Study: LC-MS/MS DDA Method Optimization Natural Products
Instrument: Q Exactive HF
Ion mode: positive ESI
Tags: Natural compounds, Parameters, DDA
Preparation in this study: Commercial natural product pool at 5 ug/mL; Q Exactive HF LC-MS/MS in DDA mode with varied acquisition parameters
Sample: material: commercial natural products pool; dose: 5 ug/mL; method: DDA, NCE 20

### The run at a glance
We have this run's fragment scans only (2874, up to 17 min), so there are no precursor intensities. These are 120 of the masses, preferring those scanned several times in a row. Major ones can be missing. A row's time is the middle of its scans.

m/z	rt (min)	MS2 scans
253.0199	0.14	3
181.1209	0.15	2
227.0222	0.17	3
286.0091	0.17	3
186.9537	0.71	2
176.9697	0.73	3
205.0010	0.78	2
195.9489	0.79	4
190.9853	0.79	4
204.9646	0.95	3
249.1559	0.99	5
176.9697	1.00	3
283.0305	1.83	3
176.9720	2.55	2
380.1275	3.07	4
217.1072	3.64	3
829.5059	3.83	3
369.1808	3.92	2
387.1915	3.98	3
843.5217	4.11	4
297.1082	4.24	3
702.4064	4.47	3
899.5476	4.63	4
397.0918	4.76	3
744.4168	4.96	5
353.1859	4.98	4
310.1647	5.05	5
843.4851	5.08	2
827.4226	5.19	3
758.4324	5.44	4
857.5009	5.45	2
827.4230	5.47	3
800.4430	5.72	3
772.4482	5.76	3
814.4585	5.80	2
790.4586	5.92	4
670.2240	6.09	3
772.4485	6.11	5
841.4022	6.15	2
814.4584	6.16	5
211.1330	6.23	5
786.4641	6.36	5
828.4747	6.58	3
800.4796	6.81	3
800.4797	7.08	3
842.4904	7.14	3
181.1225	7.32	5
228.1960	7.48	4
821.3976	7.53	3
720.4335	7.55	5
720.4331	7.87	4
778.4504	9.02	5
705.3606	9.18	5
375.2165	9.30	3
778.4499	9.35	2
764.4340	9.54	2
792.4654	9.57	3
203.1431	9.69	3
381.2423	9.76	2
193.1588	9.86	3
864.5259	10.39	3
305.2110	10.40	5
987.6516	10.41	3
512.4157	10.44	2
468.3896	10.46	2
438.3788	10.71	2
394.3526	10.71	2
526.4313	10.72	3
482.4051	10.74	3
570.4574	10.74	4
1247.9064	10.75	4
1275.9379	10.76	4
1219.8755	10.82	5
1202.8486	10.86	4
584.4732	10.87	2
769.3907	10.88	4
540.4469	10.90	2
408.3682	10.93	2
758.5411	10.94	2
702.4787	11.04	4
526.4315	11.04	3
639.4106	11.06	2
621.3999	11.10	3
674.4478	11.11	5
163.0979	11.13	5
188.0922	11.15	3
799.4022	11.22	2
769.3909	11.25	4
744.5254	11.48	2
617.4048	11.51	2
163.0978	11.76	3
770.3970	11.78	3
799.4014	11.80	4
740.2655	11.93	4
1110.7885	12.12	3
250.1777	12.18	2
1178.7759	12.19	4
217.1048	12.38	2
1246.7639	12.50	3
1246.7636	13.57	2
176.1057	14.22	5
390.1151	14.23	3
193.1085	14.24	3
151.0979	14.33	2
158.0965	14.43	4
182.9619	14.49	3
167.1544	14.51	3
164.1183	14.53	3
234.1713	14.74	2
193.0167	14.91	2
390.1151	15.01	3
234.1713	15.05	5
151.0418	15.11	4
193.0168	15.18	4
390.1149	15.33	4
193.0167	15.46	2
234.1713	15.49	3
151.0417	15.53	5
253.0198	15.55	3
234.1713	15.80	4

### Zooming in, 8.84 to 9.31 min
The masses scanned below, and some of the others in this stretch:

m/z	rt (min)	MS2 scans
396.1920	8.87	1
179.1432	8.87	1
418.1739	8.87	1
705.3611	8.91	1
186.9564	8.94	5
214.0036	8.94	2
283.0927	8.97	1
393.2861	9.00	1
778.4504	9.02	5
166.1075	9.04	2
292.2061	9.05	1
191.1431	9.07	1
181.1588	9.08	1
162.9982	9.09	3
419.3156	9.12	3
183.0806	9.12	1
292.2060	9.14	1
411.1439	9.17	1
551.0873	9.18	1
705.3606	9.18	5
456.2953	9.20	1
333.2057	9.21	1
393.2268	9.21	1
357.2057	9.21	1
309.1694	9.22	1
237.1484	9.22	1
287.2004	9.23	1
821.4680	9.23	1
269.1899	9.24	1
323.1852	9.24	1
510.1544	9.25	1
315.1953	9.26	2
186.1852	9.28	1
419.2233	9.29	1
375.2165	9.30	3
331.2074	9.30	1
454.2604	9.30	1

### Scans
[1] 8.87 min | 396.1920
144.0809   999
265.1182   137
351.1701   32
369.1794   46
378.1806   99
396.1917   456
Ion C22H26N3O4+, likely [M+H]+ of C22H25N3O4; structure open.
Fragment ions: 396.1917 precursor; 378.1806 C22H24N3O3+; 265.1182 C13H17N2O4+; 144.0809 C10H10N+

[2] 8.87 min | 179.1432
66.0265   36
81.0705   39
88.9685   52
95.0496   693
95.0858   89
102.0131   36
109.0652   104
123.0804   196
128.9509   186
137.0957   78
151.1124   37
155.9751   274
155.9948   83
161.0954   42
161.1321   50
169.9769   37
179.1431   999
The ion is C12H19O+.
Possible structures for C12H18O [M+H]+ (probability): CCCCCCCC1=CC=CC1=O (in silico) 7%; 3a,7,7-trimethyl-4,5,6,7a-tetrahydroinden-1-one, CC1(C)CCCC2(C)C=CC(=O)C12 3%; other 90%
Fragment ions: 179.1431 precursor; 161.1321 C12H17+; 151.1124 C10H15O+; 137.0957 C9H13O+; 123.0804 C8H11O+; 109.0652 C7H9O+; 95.0858 C7H11+; 95.0496 C6H7O+; 81.0705 C6H9+

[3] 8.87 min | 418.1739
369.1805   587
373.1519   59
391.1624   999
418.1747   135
Appears at about the same time as scan 1, and together they fit one molecule, C22H25N3O4, as [M+H]+ there and [M+Na]+ here. That would make the ion C22H25N3NaO4+.
Fragment ions: 418.1747 precursor; 391.1624 C21H24N2NaO4+; 373.1519 C21H22N2NaO3+; 369.1805 C21H25N2O4+

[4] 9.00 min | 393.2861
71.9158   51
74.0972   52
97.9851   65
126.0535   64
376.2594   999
Tentative composition C21H37N4O3+.
Fragment ions: 376.2594 C21H34N3O3+; 74.0972 C4H12N+

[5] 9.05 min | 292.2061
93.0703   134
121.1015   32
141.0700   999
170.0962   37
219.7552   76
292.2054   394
The ion is C21H26N+. Class: Naphthalenes.
Fragment ions: 292.2054 precursor; 141.0700 C11H9+; 93.0703 C7H9+

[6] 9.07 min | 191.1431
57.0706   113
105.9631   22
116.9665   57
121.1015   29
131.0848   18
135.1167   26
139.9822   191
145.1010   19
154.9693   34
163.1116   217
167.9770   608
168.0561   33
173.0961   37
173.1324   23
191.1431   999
The ion is C13H19O+. A better scan would help confirm this.

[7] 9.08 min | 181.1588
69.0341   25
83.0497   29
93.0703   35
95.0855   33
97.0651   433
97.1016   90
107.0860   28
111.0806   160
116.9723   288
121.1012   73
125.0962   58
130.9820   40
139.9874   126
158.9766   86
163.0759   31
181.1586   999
The ion is C12H21O+.
Fragment ions: 181.1586 precursor; 125.0962 C8H13O+; 121.1012 C9H13+; 111.0806 C7H11O+; 107.0860 C8H11+; 97.1016 C7H13+; 97.0651 C6H9O+; 95.0855 C7H11+; 93.0703 C7H9+; 83.0497 C5H7O+; 69.0341 C4H5O+

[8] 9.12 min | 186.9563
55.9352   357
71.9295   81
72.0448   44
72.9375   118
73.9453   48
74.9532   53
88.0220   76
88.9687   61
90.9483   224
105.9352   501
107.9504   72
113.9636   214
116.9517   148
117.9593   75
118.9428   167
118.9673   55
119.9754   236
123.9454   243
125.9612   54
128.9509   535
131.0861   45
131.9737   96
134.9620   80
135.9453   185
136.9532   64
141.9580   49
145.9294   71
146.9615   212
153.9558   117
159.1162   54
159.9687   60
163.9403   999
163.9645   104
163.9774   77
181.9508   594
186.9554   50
Reads as inorganic or metal-containing ion.

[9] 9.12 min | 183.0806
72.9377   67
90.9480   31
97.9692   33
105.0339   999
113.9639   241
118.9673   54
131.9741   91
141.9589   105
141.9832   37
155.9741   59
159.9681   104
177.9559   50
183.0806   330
Benzophenone, O=C(c1ccccc1)c1ccccc1; C13H10O, [M+H]+. No standard was run.
Possible structures for C13H10O [M+H]+ (probability): Benzophenone, O=C(c1ccccc1)c1ccccc1 92%; other 8%
Fragment ions: 183.0806 precursor; 105.0339 C7H5O+ benzoyl

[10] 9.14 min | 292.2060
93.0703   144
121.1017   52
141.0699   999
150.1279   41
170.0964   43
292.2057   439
Putatively Terbinafine (C21H25N, [M+H]+): CN(CC=CC#CC(C)(C)C)Cc1cccc2ccccc12 Isomers are not excluded.
Fragment ions: 292.2057 precursor; 170.0964 C12H12N+ (piece *N(C)Cc1cccc2ccccc12); 150.1279 C10H16N+ (piece *N(C)CC=CC#CC(C)(C)C); 141.0699 C11H9+ (piece *Cc1cccc2ccccc12); 121.1017 C9H13+ (piece *CC=CC#CC(C)(C)C); 93.0703 C7H9+

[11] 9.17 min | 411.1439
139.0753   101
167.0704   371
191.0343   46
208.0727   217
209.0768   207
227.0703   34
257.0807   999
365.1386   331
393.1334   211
Ion C23H23O7+, likely [M+H]+ of C23H22O7; structure open.
Possible structures for C23H22O7 [M+H]+ (probability): Tephrosin, COc1cc2c(cc1OC)C1(O)C(=O)c3ccc4c(c3OC1CO2)C=CC(C)(C)O4 28%; alpha-Toxicarol, COc1cc2c(cc1OC)C1C(=O)c3c(O)cc4c(c3OC1CO2)C=CC(C)(C)O4 12%; [IIN-based: Match], C=C(C)C1Cc2c(ccc3c2OC2COc4cc(OC)c(OC)cc4C2(O)C3=O)O1 9%; COc1cc2c(cc1OC)C1C(=O)c3ccc4c(c3OC1C(O)O2)C=CC(C)(C)O4 8%; Sarcolobine, COc1cc2c(cc1OC)C1(O)C(=O)c3ccc4c(c3OC1CO2)C1C(O4)C1(C)C 7%; other 36%
Fragment ions: 393.1334 C23H21O6+; 365.1386 C22H21O5+; 257.0807 C15H13O4+; 208.0727 C11H12O4+•; 191.0343 C10H7O4+; 167.0704 C9H11O3+; 139.0753 C8H11O2+

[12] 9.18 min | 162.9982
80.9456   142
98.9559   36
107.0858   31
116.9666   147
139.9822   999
Reads as inorganic or metal-containing ion.

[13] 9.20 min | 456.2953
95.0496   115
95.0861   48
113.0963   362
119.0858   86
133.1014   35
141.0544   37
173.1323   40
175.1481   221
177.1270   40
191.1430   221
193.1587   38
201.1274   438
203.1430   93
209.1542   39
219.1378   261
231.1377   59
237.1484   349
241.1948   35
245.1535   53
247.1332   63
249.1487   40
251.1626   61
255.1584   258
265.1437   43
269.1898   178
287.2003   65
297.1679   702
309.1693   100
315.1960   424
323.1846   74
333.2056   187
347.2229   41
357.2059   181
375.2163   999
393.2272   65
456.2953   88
[M+NH4]+ of C24H38O7; a weak lead is C=CC1(C)CC(=O)C2(O)C(C)(O1)C(OC(=O)CCC)C(O)C1C(C)(C)CCC(O)C12C or something close to it.
Fragment ions: 456.2953 precursor; 393.2272 C22H33O6+; 375.2163 C22H31O5+; 357.2059 C22H29O4+; 347.2229 C21H31O4+; 323.1846 C18H27O5+; 309.1693 C17H25O5+; 265.1437 C15H21O4+; 255.1584 C14H23O4+; 249.1487 C15H21O3+; 247.1332 C15H19O3+; 245.1535 C16H21O2+; 237.1484 C14H21O3+; 231.1377 C15H19O2+; 219.1378 C14H19O2+; 203.1430 C14H19O+; 201.1274 C14H17O+; 191.1430 C13H19O+; 177.1270 C12H17O+; 175.1481 C13H19+; 173.1323 C13H17+; 119.0858 C9H11+; 113.0963 C7H13O+; 95.0861 C7H11+; 95.0496 C6H7O+

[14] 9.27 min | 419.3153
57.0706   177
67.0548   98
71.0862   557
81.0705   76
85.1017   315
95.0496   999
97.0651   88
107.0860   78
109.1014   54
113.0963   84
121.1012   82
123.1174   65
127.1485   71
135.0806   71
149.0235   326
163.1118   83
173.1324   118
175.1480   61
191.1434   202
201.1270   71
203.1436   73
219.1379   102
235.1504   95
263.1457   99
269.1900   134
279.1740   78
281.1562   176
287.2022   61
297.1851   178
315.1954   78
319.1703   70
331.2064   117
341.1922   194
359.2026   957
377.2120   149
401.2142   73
Tentative composition C26H43O4+.
Fragment ions: 219.1379 C14H19O2+; 203.1436 C14H19O+; 201.1270 C14H17O+; 191.1434 C13H19O+; 175.1480 C13H19+; 173.1324 C13H17+; 163.1118 C11H15O+; 149.0235 C8H5O3+; 135.0806 C9H11O+; 127.1485 C9H19+; 123.1174 C9H15+; 121.1012 C9H13+; 113.0963 C7H13O+; 109.1014 C8H13+; 107.0860 C8H11+; 97.0651 C6H9O+; 95.0496 C6H7O+; 85.1017 C6H13+; 81.0705 C6H9+; 71.0862 C5H11+; 67.0548 C5H7+; 57.0706 C4H9+

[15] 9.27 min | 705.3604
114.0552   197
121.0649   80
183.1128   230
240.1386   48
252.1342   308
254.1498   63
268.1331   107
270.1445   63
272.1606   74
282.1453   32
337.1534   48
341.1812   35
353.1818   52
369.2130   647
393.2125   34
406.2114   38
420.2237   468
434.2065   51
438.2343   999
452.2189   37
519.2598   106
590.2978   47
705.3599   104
Likely Antibiotic A-54556B, CC=CC=CC=CC(=O)NC(Cc1ccccc1)C(=O)NC1COC(=O)C2CCCN2C(=O)C(C)NC(=O)C(C)N(C)C(=O)C2CCCN2C1=O or a close isomer (C37H48N6O8, [M+H]+).
Fragment ions: 705.3599 precursor; 590.2978 C32H40N5O6+; 519.2598 C29H35N4O5+; 438.2343 C20H32N5O6+; 420.2237 C20H30N5O5+; 369.2130 C17H29N4O5+; 353.1818 C16H25N4O5+; 272.1606 C12H22N3O4+; 270.1445 C12H20N3O4+; 268.1331 C17H18NO2+; 254.1498 C12H20N3O3+; 252.1342 C12H18N3O3+; 240.1386 C16H18NO+; 183.1128 C9H15N2O2+; 121.0649 C8H9O+; 114.0552 C5H8NO2+

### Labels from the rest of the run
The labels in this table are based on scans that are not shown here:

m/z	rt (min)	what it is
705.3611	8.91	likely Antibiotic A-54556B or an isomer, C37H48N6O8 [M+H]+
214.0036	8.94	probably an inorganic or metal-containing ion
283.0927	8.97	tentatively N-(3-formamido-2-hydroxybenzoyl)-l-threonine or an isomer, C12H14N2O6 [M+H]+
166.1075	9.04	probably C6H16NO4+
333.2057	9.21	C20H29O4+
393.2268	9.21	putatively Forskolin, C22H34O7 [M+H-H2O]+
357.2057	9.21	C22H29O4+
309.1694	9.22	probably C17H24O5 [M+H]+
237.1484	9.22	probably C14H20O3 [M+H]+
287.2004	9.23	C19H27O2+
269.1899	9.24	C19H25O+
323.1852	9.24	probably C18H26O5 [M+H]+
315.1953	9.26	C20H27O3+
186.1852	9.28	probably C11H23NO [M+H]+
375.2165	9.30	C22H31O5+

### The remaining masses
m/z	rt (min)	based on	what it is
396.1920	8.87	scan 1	probably C22H25N3O4 [M+H]+
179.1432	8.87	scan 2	C12H19O+
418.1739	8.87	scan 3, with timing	probably [M+Na]+ of the molecule that gives 396.1920 (C22H25N3O4)
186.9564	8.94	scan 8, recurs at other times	probably an inorganic or metal-containing ion (perhaps background, or a peak's tail)
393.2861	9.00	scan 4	tentatively C21H37N4O3+
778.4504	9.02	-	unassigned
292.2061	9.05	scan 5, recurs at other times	C21H26N+ (perhaps background, or a peak's tail)
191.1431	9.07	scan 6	probably C13H19O+
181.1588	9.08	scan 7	C12H21O+
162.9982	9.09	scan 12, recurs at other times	probably an inorganic or metal-containing ion (perhaps background, or a peak's tail)
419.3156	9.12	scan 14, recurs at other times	tentatively C26H43O4+ (perhaps background, or a peak's tail)
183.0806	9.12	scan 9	Benzophenone, C13H10O [M+H]+, usually a lab contaminant
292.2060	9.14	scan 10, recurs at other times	putatively Terbinafine, C21H25N [M+H]+ (perhaps background, or a peak's tail)
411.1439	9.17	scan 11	probably C23H22O7 [M+H]+
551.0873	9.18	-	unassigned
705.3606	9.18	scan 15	likely Antibiotic A-54556B or an isomer, C37H48N6O8 [M+H]+
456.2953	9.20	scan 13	tentatively C=CC1(C)CC(=O)C2(O)C(C)(O1)C(OC(=O)CCC)C(O)C1C(C)(C)CCC(O)C12C or an isomer, C24H38O7 [M+NH4]+
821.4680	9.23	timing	probably [2M+H]+ of the molecule that gives 393.2268 (putatively Forskolin)
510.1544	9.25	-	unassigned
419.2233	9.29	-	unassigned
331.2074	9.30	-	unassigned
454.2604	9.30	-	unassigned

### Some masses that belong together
- At 8.87 min, 2 masses probably come from one molecule, C22H25N3O4: 396.1920 [M+H]+ and 418.1739 [M+Na]+.
- At 9.21 min, 2 masses probably come from one molecule, putatively Forskolin (C22H34O7): 393.2268 [M+H-H2O]+ and 821.4680 [2M+H]+.